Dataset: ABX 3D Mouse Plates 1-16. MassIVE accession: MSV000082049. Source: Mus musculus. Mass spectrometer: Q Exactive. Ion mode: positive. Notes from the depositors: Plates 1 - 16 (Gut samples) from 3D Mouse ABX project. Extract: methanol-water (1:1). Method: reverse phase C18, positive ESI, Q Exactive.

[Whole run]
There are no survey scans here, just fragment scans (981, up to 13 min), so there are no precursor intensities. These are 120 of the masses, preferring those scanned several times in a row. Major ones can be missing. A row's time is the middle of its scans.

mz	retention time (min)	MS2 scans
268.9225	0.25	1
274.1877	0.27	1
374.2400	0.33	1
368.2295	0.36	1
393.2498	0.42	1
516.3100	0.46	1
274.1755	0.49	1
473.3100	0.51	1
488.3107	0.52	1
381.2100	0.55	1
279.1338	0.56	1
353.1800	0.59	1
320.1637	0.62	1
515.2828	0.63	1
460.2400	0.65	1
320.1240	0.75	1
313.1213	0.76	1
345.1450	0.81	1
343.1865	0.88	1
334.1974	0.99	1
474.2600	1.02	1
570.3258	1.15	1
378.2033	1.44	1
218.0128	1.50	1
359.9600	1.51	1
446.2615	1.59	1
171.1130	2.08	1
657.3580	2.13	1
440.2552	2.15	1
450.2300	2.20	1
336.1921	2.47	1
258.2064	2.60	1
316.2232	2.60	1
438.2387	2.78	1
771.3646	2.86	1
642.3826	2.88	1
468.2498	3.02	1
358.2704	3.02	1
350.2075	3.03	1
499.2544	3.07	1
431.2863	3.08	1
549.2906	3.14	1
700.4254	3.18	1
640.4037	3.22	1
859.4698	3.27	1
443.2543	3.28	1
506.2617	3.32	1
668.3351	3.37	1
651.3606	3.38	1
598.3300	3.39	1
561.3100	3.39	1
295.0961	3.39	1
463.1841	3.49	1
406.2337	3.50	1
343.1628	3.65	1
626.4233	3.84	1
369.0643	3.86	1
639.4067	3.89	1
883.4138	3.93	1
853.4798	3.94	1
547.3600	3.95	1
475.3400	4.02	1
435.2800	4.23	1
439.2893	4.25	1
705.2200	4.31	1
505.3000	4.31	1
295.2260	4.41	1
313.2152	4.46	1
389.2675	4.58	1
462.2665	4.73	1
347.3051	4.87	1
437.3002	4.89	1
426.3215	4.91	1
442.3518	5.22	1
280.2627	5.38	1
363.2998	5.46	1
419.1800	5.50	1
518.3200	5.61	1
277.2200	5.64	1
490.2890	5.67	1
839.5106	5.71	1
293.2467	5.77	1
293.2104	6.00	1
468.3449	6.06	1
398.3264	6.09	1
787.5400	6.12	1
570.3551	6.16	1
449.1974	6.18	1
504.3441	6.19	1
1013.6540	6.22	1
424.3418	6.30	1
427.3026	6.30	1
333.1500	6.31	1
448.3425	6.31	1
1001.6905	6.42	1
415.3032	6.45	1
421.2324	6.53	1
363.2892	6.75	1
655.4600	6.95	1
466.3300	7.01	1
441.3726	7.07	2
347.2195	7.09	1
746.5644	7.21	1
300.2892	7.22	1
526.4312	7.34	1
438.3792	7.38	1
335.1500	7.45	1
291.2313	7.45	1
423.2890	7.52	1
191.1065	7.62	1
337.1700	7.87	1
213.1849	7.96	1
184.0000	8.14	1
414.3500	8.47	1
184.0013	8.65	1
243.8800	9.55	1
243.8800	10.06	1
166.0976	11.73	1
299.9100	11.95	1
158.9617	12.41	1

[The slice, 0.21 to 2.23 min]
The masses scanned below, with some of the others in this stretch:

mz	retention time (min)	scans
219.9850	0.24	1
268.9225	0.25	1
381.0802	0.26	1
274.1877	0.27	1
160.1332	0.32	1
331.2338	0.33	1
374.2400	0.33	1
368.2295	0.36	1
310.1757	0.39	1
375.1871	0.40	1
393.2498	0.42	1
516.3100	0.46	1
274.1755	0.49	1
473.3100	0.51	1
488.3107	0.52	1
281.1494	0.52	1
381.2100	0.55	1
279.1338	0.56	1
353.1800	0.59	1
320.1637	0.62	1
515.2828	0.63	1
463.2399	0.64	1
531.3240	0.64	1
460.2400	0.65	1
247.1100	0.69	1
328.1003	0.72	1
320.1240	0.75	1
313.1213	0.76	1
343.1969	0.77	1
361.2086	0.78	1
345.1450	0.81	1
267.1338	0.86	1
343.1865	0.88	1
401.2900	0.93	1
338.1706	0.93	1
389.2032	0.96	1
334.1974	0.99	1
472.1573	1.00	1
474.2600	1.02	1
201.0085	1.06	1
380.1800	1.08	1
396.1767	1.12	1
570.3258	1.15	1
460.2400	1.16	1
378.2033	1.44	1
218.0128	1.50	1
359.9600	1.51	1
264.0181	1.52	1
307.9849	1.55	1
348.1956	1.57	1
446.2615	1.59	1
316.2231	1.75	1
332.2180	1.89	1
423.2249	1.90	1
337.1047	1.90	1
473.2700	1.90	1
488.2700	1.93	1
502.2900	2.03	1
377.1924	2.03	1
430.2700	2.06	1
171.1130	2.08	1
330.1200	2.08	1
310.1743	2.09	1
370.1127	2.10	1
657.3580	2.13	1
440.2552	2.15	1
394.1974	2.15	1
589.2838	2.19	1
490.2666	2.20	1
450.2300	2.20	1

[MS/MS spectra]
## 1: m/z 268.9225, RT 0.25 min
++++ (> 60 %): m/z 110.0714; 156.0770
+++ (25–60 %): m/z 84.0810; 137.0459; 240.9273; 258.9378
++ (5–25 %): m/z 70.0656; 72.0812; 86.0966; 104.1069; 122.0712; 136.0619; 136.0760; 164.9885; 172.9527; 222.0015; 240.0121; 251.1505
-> Mass differences fit CO to 240.9273.

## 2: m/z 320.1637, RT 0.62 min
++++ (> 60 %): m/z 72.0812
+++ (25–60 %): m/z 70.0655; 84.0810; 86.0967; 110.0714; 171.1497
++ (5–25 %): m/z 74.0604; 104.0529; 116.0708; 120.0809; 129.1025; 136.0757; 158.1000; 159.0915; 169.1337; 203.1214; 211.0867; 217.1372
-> Fragments with one fitting formula: 171.1497 C9H19N2O+, 169.1337 C9H17N2O+, 159.0915 C10H11N2+, 129.1025 C6H13N2O+, 120.0809 C8H10N+, 116.0708 C5H10NO2+, 110.0714 C5H8N3+, 86.0967 C5H12N+, 84.0810 C5H10N+, 74.0604 C3H8NO+, 72.0812 C4H10N+, 70.0655 C4H8N+. Tentative formulas, best first: C13H26N3O4S+, score 0.47; C21H22NO2+, score 0.24.

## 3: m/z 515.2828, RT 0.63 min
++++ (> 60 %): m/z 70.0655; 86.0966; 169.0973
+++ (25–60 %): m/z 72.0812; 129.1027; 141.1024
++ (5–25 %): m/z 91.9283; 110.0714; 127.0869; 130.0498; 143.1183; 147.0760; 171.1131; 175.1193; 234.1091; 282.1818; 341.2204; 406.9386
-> C22H39N6O8+; most likely C22H38N6O8 as [M+H]+. No structure assigned. This scan alone may not settle the call. Confidence 0.90.
Structure candidates for C22H38N6O8 [M+H]+, most likely first: CC(C)CC(NC(=O)C(C)NC(=O)C1CCCN1)C(=O)NC(CO)C(=O)NC(CCC(N)=O)C(=O)O (in silico) (12%); none of these (88%)
Peaks: 70.0655 = C4H8N+; 72.0812 = C4H10N+; 86.0966 = C5H12N+; 110.0714 = C5H8N3+; 127.0869 = C6H11N2O+; 129.1027 = C6H13N2O+; 130.0498 = C5H8NO3+; 141.1024 = C7H13N2O+; 143.1183 = C7H15N2O+; 147.0760 = C5H11N2O3+; 169.0973 = C8H13N2O2+; 171.1131 = C8H15N2O2+; 175.1193 = C6H15N4O2+; 234.1091 = C8H16N3O5+; 282.1818 = C14H24N3O3+

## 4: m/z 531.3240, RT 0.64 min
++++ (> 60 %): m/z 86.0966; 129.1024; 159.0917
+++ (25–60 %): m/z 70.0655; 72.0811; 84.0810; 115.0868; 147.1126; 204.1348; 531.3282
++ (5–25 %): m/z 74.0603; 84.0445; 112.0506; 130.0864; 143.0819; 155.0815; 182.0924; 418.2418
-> C22H43N8O7+; most likely C22H42N8O7 as [M+H]+. No structure assigned. This scan alone may not settle the call. Confidence 0.87.
Peaks: 70.0655 = C4H8N+; 72.0811 = C4H10N+; 74.0603 = C3H8NO+; 84.0445 = C4H6NO+; 84.0810 = C5H10N+; 86.0966 = C5H12N+; 112.0506 = C4H6N3O+; 115.0868 = C5H11N2O+; 129.1024 = C6H13N2O+; 130.0864 = C6H12NO2+; 143.0819 = C6H11N2O2+; 147.1126 = C6H15N2O2+; 155.0815 = C7H11N2O2+; 159.0917 = C10H11N2+; 182.0924 = C8H12N3O2+; 204.1348 = C8H18N3O3+; 418.2418 = C16H32N7O6+ loss of C6H11NO; 531.3282 = C22H43N8O7+ (precursor)

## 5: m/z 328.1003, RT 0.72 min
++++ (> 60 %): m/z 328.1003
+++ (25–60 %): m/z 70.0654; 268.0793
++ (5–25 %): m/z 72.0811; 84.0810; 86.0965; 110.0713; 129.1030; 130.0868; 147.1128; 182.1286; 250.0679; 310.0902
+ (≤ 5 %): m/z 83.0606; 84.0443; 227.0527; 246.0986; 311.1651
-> Mass differences fit H2O to 310.0902, C2H4O2 to 268.0793. Fragments with one fitting formula: 147.1128 C6H15N2O2+, 130.0868 C6H12NO2+, 110.0713 C5H8N3+, 86.0965 C5H12N+, 84.0810 C5H10N+, 84.0443 C4H6NO+, 83.0606 C4H7N2+, 72.0811 C4H10N+, 70.0654 C4H8N+.

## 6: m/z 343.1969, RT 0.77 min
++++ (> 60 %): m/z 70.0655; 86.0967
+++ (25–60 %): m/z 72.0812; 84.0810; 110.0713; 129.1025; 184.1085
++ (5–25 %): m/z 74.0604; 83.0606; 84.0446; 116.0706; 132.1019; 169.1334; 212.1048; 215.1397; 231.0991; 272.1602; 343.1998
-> C15H27N4O5+; most likely C15H26N4O5 as [M+H]+. No structure assigned. This scan alone may not settle the call. Confidence 0.92.
Structure candidates for C15H26N4O5 [M+H]+, most likely first: Leu-Asn-Pro, CC(C)CC(N)C(=O)NC(CC(N)=O)C(=O)N1CCCC1C(=O)O (17%); none of these (83%)
Peaks: 70.0655 = C4H8N+; 72.0812 = C4H10N+; 74.0604 = C3H8NO+; 83.0606 = C4H7N2+; 84.0446 = C4H6NO+; 84.0810 = C5H10N+; 86.0967 = C5H12N+; 110.0713 = C5H8N3+; 116.0706 = C5H10NO2+; 129.1025 = C6H13N2O+; 132.1019 = C6H14NO2+; 169.1334 = C9H17N2O+ loss of C6H10N2O4; 184.1085 = C8H14N3O2+ loss of C7H13NO3; 215.1397 = C10H19N2O3+ loss of C5H8N2O2; 272.1602 = C12H22N3O4+ loss of C3H5NO; 343.1998 = C15H27N4O5+ (precursor)

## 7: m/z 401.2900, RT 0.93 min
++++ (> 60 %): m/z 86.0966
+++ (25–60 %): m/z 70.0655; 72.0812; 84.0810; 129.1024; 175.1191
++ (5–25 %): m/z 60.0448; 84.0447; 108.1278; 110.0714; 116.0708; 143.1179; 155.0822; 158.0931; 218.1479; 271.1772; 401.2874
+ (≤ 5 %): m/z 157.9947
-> Fragments with one fitting formula: 129.1024 C6H13N2O+, 116.0708 C5H10NO2+, 110.0714 C5H8N3+, 86.0966 C5H12N+, 84.0810 C5H10N+, 84.0447 C4H6NO+, 72.0812 C4H10N+, 70.0655 C4H8N+, 60.0448 C2H6NO+. Tentative formulas, best first: C23H37N4O2+, score 0.37.

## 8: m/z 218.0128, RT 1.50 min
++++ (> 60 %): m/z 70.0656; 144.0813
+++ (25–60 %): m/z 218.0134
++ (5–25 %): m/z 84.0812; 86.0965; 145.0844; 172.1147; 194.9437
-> Not annotated.

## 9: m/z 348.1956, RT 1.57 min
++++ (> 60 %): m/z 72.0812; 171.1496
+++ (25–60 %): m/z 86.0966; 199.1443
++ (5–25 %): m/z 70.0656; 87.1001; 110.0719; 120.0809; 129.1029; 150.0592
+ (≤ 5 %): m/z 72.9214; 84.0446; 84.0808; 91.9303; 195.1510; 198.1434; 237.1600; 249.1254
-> [M+H]+ of C15H29N3O4S; a weak lead is Val-Val-Met, CSCCC(NC(=O)C(NC(=O)C(N)C(C)C)C(C)C)C(=O)O or something close to it. Confidence 0.54.
Peaks: 70.0656 = C4H8N+; 72.0812 = C4H10N+; 84.0808 = C5H10N+; 86.0966 = C5H12N+; 110.0719 = C5H8N3+; 120.0809 = C8H10N+; 129.1029 = C6H13N2O+; 150.0592 = C5H12NO2S+ loss of C10H18N2O2; 171.1496 = C9H19N2O+ loss of C6H11NO3S; 199.1443 = C10H19N2O2+ loss of C5H11NO2S

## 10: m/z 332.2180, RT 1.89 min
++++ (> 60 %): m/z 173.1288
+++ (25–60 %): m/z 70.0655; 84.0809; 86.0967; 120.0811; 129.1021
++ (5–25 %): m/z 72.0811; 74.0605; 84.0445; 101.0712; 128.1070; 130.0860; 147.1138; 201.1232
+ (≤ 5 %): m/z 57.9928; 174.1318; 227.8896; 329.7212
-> C15H30N3O5+; most likely C15H29N3O5 as [M+H]+. No structure assigned. Confidence 0.94.
Structure candidates for C15H29N3O5 [M+H]+, most likely first: Thr-Val-Leu, CC(C)CC(NC(=O)C(NC(=O)C(N)C(C)O)C(C)C)C(=O)O (21%); Thr-Val-Ile, CCC(C)C(NC(=O)C(NC(=O)C(N)C(C)O)C(C)C)C(=O)O (9%); none of these (70%)
Peaks: 70.0655 = C4H8N+; 72.0811 = C4H10N+; 74.0605 = C3H8NO+; 84.0445 = C4H6NO+; 84.0809 = C5H10N+; 86.0967 = C5H12N+; 101.0712 = C4H9N2O+; 120.0811 = C8H10N+; 128.1070 = C7H14NO+; 129.1021 = C6H13N2O+; 130.0860 = C6H12NO2+; 147.1138 = C6H15N2O2+ loss of C9H15NO3; 173.1288 = C8H17N2O2+ loss of C7H13NO3; 201.1232 = C9H17N2O3+ loss of C6H13NO2

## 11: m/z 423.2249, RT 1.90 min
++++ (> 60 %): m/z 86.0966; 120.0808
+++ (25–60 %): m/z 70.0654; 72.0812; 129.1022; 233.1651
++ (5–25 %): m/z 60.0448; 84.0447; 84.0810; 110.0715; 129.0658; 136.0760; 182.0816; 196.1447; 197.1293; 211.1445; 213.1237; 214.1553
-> C20H31N4O6+; most likely C20H30N4O6 as [M+H]+. No structure assigned. Confidence 0.89. Likely class: Polypeptides.
Peaks: 60.0448 = C2H6NO+; 70.0654 = C4H8N+; 72.0812 = C4H10N+; 84.0447 = C4H6NO+; 84.0810 = C5H10N+; 86.0966 = C5H12N+; 110.0715 = C5H8N3+; 120.0808 = C8H10N+; 129.0658 = C5H9N2O2+; 129.1022 = C6H13N2O+; 136.0760 = C8H10NO+; 182.0816 = C9H12NO3+; 196.1447 = C10H18N3O+; 197.1293 = C10H17N2O2+; 211.1445 = C11H19N2O2+; 213.1237 = C10H17N2O3+; 214.1553 = C10H20N3O2+; 233.1651 = C14H21N2O+ loss of C6H10N2O5

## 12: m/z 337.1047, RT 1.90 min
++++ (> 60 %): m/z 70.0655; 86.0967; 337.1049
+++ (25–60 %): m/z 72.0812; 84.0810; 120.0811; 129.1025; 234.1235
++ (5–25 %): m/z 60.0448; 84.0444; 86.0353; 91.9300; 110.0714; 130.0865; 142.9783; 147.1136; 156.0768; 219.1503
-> Fragments with one fitting formula: 156.0768 C6H10N3O2+, 130.0865 C6H12NO2+, 129.1025 C6H13N2O+, 120.0811 C8H10N+, 110.0714 C5H8N3+, 86.0967 C5H12N+, 84.0810 C5H10N+, 84.0444 C4H6NO+, 72.0812 C4H10N+, 70.0655 C4H8N+, 60.0448 C2H6NO+.

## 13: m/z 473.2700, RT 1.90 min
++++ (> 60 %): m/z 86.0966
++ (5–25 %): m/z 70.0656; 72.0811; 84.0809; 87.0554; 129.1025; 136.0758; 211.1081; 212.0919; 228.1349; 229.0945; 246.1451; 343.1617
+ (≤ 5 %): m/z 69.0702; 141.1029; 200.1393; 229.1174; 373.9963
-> [M+H]+ of C20H36N6O7; a weak lead is CCC(C)C(NC(=O)C(CC(C)C)NC(=O)C(N)CC(N)=O)C(=O)NC(CC(N)=O)C(=O)O or something close to it. Confidence 0.51. Likely class: Polypeptides.
Peaks: 70.0656 = C4H8N+; 72.0811 = C4H10N+; 84.0809 = C5H10N+; 86.0966 = C5H12N+; 87.0554 = C3H7N2O+; 129.1025 = C6H13N2O+; 136.0758 = C8H10NO+; 141.1029 = C7H13N2O+; 200.1393 = C9H18N3O2+; 211.1081 = C10H15N2O3+; 212.0919 = C10H14NO4+; 228.1349 = C10H18N3O3+; 246.1451 = C10H20N3O4+; 343.1617 = C14H23N4O6+ loss of C6H14N2O

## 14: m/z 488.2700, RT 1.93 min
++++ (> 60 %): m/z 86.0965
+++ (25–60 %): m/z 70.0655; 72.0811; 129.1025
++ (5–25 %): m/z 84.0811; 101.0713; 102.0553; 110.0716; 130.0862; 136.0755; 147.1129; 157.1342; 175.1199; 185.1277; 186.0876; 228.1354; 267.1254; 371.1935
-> Tentative composition C21H38N5O8+. Confidence 0.66.
Peaks: 70.0655 = C4H8N+; 72.0811 = C4H10N+; 84.0811 = C5H10N+; 86.0965 = C5H12N+; 101.0713 = C4H9N2O+; 102.0553 = C4H8NO2+; 110.0716 = C5H8N3+; 129.1025 = C6H13N2O+; 130.0862 = C6H12NO2+; 136.0755 = C8H10NO+; 147.1129 = C6H15N2O2+; 157.1342 = C8H17N2O+; 175.1199 = C6H15N4O2+; 186.0876 = C7H12N3O3+; 228.1354 = C10H18N3O3+; 371.1935 = C16H27N4O6+ loss of C5H11NO2

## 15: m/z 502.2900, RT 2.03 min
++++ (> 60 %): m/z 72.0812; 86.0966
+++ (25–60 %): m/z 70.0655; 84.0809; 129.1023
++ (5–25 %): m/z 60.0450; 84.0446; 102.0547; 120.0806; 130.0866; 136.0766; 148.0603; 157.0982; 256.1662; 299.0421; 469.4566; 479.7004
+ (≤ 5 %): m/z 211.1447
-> Fragments with one fitting formula: 136.0766 C8H10NO+, 130.0866 C6H12NO2+, 129.1023 C6H13N2O+, 120.0806 C8H10N+, 102.0547 C4H8NO2+, 86.0966 C5H12N+, 84.0809 C5H10N+, 84.0446 C4H6NO+, 72.0812 C4H10N+, 70.0655 C4H8N+, 60.0450 C2H6NO+. Tentative formulas, best first: C27H40N3O6+, score 0.24.

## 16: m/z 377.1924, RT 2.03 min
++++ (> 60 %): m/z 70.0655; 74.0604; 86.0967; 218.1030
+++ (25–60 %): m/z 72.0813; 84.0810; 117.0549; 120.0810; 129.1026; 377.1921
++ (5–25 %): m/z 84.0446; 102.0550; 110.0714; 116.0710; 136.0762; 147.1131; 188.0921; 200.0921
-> C16H29N2O8+; most likely C16H28N2O8 as [M+H]+. No structure assigned. This scan alone may not settle the call. Confidence 0.75.
Peaks: 70.0655 = C4H8N+; 72.0813 = C4H10N+; 74.0604 = C3H8NO+; 84.0446 = C4H6NO+; 84.0810 = C5H10N+; 86.0967 = C5H12N+; 102.0550 = C4H8NO2+; 116.0710 = C5H10NO2+; 117.0549 = C5H9O3+; 120.0810 = C8H10N+; 129.1026 = C6H13N2O+; 136.0762 = C8H10NO+; 147.1131 = C6H15N2O2+; 188.0921 = C8H14NO4+ loss of C8H15NO4; 200.0921 = C9H14NO4+ loss of C7H15NO4; 218.1030 = C9H16NO5+ loss of C7H13NO3; 377.1921 = C16H29N2O8+ (precursor)

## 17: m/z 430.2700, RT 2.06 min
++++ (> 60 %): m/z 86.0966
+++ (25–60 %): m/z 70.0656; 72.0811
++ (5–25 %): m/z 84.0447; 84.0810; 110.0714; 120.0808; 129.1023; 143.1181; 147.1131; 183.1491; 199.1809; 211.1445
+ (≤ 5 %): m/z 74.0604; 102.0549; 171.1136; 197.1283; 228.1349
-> Tentative formulas, best first: C24H36N3O4+, score 0.61. If right, neutral C24H35N3O4, [M+H]+. Assuming C24H36N3O4+: assigned product ions: 228.1349 C10H18N3O3+, 211.1445 C11H19N2O2+, 199.1809 C11H23N2O+, 197.1283 C10H17N2O2+, 183.1491 C10H19N2O+, 171.1136 C8H15N2O2+, 147.1131 C6H15N2O2+, 143.1181 C7H15N2O+, 129.1023 C6H13N2O+, 120.0808 C8H10N+, 110.0714 C5H8N3+, 102.0549 C4H8NO2+, 86.0966 C5H12N+, 84.0810 C5H10N+, 84.0447 C4H6NO+, 74.0604 C3H8NO+, 72.0811 C4H10N+, 70.0656 C4H8N+.

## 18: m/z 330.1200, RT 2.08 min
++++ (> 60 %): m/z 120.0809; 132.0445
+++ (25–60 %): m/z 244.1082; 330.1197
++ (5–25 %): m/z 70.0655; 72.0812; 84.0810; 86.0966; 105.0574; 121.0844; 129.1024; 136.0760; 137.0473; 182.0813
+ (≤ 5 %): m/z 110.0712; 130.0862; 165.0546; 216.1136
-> Tentative formulas, best first: C15H16N5O4+, score 0.84. If right, neutral C15H15N5O4, [M+H]+. Assuming C15H16N5O4+: assigned product ions: 244.1082 C13H14N3O2+, 216.1136 C12H14N3O+, 182.0813 C9H12NO3+, 136.0760 C8H10NO+, 132.0445 C8H6NO+, 120.0809 C8H10N+, 110.0712 C5H8N3+, 84.0810 C5H10N+, 72.0812 C4H10N+, 70.0655 C4H8N+.

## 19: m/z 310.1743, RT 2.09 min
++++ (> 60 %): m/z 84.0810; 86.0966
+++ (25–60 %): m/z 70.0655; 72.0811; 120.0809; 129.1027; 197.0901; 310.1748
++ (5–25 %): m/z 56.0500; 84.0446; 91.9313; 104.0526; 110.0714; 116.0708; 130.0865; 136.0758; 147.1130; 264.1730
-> Tentative composition C13H25N3NaO4+. Confidence 0.51.
Peaks: 56.0500 = C3H6N+; 70.0655 = C4H8N+; 72.0811 = C4H10N+; 84.0446 = C4H6NO+; 84.0810 = C5H10N+; 86.0966 = C5H12N+; 110.0714 = C5H8N3+; 116.0708 = C5H10NO2+ loss of C8H15N2NaO2; 120.0809 = C8H10N+; 129.1027 = C6H13N2O+ loss of C7H12NNaO3; 130.0865 = C6H12NO2+ loss of C7H13N2NaO2; 136.0758 = C8H10NO+; 147.1130 = C6H15N2O2+ loss of C7H10NNaO2; 197.0901 = C7H14N2NaO3+ loss of C6H11NO; 310.1748 = C13H25N3NaO4+ (precursor)

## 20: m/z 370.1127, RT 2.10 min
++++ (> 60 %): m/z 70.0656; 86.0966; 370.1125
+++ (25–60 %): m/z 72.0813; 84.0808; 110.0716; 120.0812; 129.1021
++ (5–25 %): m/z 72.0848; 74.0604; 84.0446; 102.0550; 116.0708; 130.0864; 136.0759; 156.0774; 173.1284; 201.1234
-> Fragments with one fitting formula: 136.0759 C8H10NO+, 130.0864 C6H12NO2+, 120.0812 C8H10N+, 116.0708 C5H10NO2+, 102.0550 C4H8NO2+, 86.0966 C5H12N+, 84.0808 C5H10N+, 84.0446 C4H6NO+, 74.0604 C3H8NO+, 72.0813 C4H10N+, 70.0656 C4H8N+.

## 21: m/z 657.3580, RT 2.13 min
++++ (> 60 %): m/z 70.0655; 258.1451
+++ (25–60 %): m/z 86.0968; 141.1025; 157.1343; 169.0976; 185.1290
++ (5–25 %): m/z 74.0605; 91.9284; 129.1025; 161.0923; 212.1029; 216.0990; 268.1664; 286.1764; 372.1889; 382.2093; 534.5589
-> C28H49N8O10+; most likely C28H48N8O10 as [M+H]+. No structure assigned. Confidence 0.89.
Structure candidates for C28H48N8O10 [M+H]+, most likely first: CC(C)CC(NC(=O)C(C)N)C(=O)NC(C(=O)NC(CC(N)=O)C(=O)N1CCCC1C(=O)NC(C)C(=O)NC(C)C(=O)O)C(C)O (in silico) (17%); none of these (83%)
Peaks: 70.0655 = C4H8N+; 74.0605 = C3H8NO+; 86.0968 = C5H12N+; 129.1025 = C6H13N2O+; 141.1025 = C7H13N2O+; 157.1343 = C8H17N2O+; 161.0923 = C6H13N2O3+; 169.0976 = C8H13N2O2+; 185.1290 = C9H17N2O2+; 212.1029 = C9H14N3O3+; 258.1451 = C11H20N3O4+; 268.1664 = C13H22N3O3+; 372.1889 = C15H26N5O6+

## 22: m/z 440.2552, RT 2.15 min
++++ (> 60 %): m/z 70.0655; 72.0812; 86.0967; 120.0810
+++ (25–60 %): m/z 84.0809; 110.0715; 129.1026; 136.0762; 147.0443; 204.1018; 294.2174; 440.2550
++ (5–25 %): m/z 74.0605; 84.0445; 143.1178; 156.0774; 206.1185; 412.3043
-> Tentative composition C25H34N3O4+. This scan alone may not settle the call. Confidence 0.74.
Peaks: 70.0655 = C4H8N+; 72.0812 = C4H10N+; 74.0605 = C3H8NO+; 84.0445 = C4H6NO+; 84.0809 = C5H10N+; 86.0967 = C5H12N+; 110.0715 = C5H8N3+; 120.0810 = C8H10N+; 129.1026 = C6H13N2O+; 136.0762 = C8H10NO+; 143.1178 = C7H15N2O+; 147.0443 = C9H7O2+; 156.0774 = C6H10N3O2+; 204.1018 = C12H14NO2+; 206.1185 = C12H16NO2+; 294.2174 = C16H28N3O2+ loss of C9H6O2; 440.2550 = C25H34N3O4+ (precursor)

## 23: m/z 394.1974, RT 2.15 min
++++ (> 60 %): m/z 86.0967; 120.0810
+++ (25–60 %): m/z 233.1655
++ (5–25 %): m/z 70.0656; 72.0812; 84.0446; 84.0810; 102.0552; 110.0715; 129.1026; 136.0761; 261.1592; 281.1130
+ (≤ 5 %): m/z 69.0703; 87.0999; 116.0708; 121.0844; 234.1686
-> [M+H]+ of C19H27N3O6; a weak lead is Ile-Phe-Asp, CCC(C)C(N)C(=O)NC(Cc1ccccc1)C(=O)NC(CC(=O)O)C(=O)O or something close to it. Confidence 0.51. Likely class: Carboxylic acids and derivatives.
Peaks: 69.0703 = C5H9+; 70.0656 = C4H8N+; 72.0812 = C4H10N+; 84.0446 = C4H6NO+; 84.0810 = C5H10N+; 86.0967 = C5H12N+; 102.0552 = C4H8NO2+; 110.0715 = C5H8N3+; 120.0810 = C8H10N+; 129.1026 = C6H13N2O+; 136.0761 = C8H10NO+; 233.1655 = C14H21N2O+ loss of C5H7NO5; 261.1592 = C15H21N2O2+ loss of C4H7NO4; 281.1130 = C13H17N2O5+ loss of C6H11NO

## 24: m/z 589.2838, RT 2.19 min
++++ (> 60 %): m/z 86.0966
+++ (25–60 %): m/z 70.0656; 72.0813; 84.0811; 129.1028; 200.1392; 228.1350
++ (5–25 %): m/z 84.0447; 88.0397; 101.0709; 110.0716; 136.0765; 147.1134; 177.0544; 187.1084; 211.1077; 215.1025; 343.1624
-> Tentative composition C24H41N6O11+. The call may need more than this one scan. Confidence 0.57.
Peaks: 70.0656 = C4H8N+; 72.0813 = C4H10N+; 84.0447 = C4H6NO+; 84.0811 = C5H10N+; 86.0966 = C5H12N+; 88.0397 = C3H6NO2+; 101.0709 = C4H9N2O+; 110.0716 = C5H8N3+; 129.1028 = C6H13N2O+; 136.0765 = C8H10NO+; 147.1134 = C6H15N2O2+; 177.0544 = C10H9O3+; 187.1084 = C8H15N2O3+; 200.1392 = C9H18N3O2+; 211.1077 = C10H15N2O3+; 215.1025 = C9H15N2O4+; 228.1350 = C10H18N3O3+; 343.1624 = C14H23N4O6+

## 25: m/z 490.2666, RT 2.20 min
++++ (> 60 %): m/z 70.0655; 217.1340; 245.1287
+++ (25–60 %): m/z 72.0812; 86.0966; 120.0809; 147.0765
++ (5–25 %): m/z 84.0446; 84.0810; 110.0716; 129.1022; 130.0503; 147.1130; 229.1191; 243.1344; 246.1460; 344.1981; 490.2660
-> C24H36N5O6+; most likely C24H35N5O6 as [M+H]+. No structure assigned. Confidence 0.80.
Structure candidates for C24H35N5O6 [M+H]+, most likely first: CC(C)C(NC(=O)C(Cc1ccccc1)NC(=O)C1CCCN1)C(=O)NC(CCC(N)=O)C(=O)O (in silico) (17%); none of these (83%)
Peaks: 70.0655 = C4H8N+; 72.0812 = C4H10N+; 84.0446 = C4H6NO+; 84.0810 = C5H10N+; 86.0966 = C5H12N+; 110.0716 = C5H8N3+; 120.0809 = C8H10N+; 129.1022 = C6H13N2O+; 130.0503 = C5H8NO3+; 147.0765 = C5H11N2O3+; 147.1130 = C6H15N2O2+; 217.1340 = C13H17N2O+; 229.1191 = C10H17N2O4+; 243.1344 = C11H19N2O4+; 245.1287 = C14H17N2O2+; 246.1460 = C10H20N3O4+; 344.1981 = C19H26N3O3+ loss of C5H10N2O3; 490.2660 = C24H36N5O6+ (precursor)

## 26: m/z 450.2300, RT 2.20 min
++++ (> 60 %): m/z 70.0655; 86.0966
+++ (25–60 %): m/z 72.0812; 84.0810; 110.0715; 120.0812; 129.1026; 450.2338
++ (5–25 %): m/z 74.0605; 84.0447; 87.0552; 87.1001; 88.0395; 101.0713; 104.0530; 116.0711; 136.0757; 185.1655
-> Tentative composition C19H33N5NaO6+. Another ion of the same compound would help confirm this. Confidence 0.66.
Peaks: 70.0655 = C4H8N+; 72.0812 = C4H10N+; 74.0605 = C3H8NO+; 84.0447 = C4H6NO+; 84.0810 = C5H10N+; 86.0966 = C5H12N+; 87.0552 = C3H7N2O+; 88.0395 = C3H6NO2+; 101.0713 = C4H9N2O+; 110.0715 = C5H8N3+; 116.0711 = C5H10NO2+; 120.0812 = C8H10N+; 129.1026 = C6H13N2O+; 136.0757 = C8H10NO+; 185.1655 = C10H21N2O+; 450.2338 = C19H33N5NaO6+ (precursor)

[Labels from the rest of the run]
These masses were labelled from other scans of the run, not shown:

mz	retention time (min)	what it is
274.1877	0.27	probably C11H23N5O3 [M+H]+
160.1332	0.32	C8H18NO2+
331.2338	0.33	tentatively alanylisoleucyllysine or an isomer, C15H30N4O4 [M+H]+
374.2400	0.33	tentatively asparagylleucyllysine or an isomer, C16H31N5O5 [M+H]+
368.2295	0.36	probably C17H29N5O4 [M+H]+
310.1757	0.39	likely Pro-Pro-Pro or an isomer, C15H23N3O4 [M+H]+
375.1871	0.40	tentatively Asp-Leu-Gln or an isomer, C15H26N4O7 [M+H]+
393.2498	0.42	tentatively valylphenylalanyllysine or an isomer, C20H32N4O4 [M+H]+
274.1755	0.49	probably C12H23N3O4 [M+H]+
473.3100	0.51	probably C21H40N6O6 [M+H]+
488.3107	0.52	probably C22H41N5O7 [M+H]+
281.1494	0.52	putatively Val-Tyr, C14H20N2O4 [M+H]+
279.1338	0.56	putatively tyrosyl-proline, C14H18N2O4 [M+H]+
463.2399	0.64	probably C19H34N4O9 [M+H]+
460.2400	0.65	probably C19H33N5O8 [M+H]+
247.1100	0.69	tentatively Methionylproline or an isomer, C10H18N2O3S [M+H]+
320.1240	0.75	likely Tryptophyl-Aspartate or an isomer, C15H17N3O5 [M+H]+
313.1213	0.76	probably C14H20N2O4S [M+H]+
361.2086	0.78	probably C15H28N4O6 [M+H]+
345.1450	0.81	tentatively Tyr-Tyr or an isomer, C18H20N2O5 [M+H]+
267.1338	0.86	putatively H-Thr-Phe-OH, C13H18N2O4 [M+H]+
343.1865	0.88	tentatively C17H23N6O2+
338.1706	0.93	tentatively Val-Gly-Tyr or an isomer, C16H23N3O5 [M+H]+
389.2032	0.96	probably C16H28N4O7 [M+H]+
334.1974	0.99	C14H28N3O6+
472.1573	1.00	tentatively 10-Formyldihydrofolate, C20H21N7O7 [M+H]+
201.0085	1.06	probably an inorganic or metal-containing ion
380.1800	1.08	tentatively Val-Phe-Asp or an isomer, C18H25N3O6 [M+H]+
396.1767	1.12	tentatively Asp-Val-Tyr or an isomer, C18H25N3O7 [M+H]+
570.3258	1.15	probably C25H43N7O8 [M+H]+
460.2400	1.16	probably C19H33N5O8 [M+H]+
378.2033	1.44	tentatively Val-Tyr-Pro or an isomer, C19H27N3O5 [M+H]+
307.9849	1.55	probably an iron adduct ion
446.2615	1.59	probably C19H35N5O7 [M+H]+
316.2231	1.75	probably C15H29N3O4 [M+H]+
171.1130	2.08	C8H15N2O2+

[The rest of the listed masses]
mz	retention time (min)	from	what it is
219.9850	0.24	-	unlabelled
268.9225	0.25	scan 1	unlabelled
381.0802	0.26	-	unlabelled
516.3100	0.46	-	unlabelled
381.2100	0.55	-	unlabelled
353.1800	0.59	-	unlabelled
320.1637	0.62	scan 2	unlabelled
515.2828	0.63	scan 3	probably C22H38N6O8 [M+H]+
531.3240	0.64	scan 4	probably C22H42N8O7 [M+H]+
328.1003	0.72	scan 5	unlabelled
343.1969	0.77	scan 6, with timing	probably [M+H-H2O]+ of the molecule that gives 361.2086 (C15H28N4O6)
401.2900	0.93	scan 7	unlabelled
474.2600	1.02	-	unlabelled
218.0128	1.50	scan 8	unlabelled
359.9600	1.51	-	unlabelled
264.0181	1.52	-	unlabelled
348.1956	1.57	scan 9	tentatively Val-Val-Met or an isomer, C15H29N3O4S [M+H]+
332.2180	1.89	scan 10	probably C15H29N3O5 [M+H]+
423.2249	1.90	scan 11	probably C20H30N4O6 [M+H]+
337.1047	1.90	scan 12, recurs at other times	unlabelled (perhaps background, or a peak's tail)
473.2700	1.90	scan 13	tentatively CCC(C)C(NC(=O)C(CC(C)C)NC(=O)C(N)CC(N)=O)C(=O)NC(CC(N)=O)C(=O)O or an isomer, C20H36N6O7 [M+H]+
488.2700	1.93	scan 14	tentatively C21H38N5O8+
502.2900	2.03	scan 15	unlabelled
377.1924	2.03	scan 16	probably C16H28N2O8 [M+H]+
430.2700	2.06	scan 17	unlabelled
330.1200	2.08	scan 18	unlabelled
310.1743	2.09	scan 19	tentatively C13H25N3NaO4+
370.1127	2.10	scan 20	unlabelled
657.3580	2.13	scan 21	probably C28H48N8O10 [M+H]+
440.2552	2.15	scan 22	tentatively C25H34N3O4+
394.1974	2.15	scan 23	tentatively Ile-Phe-Asp or an isomer, C19H27N3O6 [M+H]+
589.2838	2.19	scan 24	tentatively C24H41N6O11+
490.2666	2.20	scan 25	probably C24H35N5O6 [M+H]+
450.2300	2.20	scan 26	tentatively C19H33N5NaO6+

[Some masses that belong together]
- At 0.78 min, 2 masses probably come from one molecule, C15H28N4O6: 361.2086 [M+H]+ and 343.1969 [M+H-H2O]+.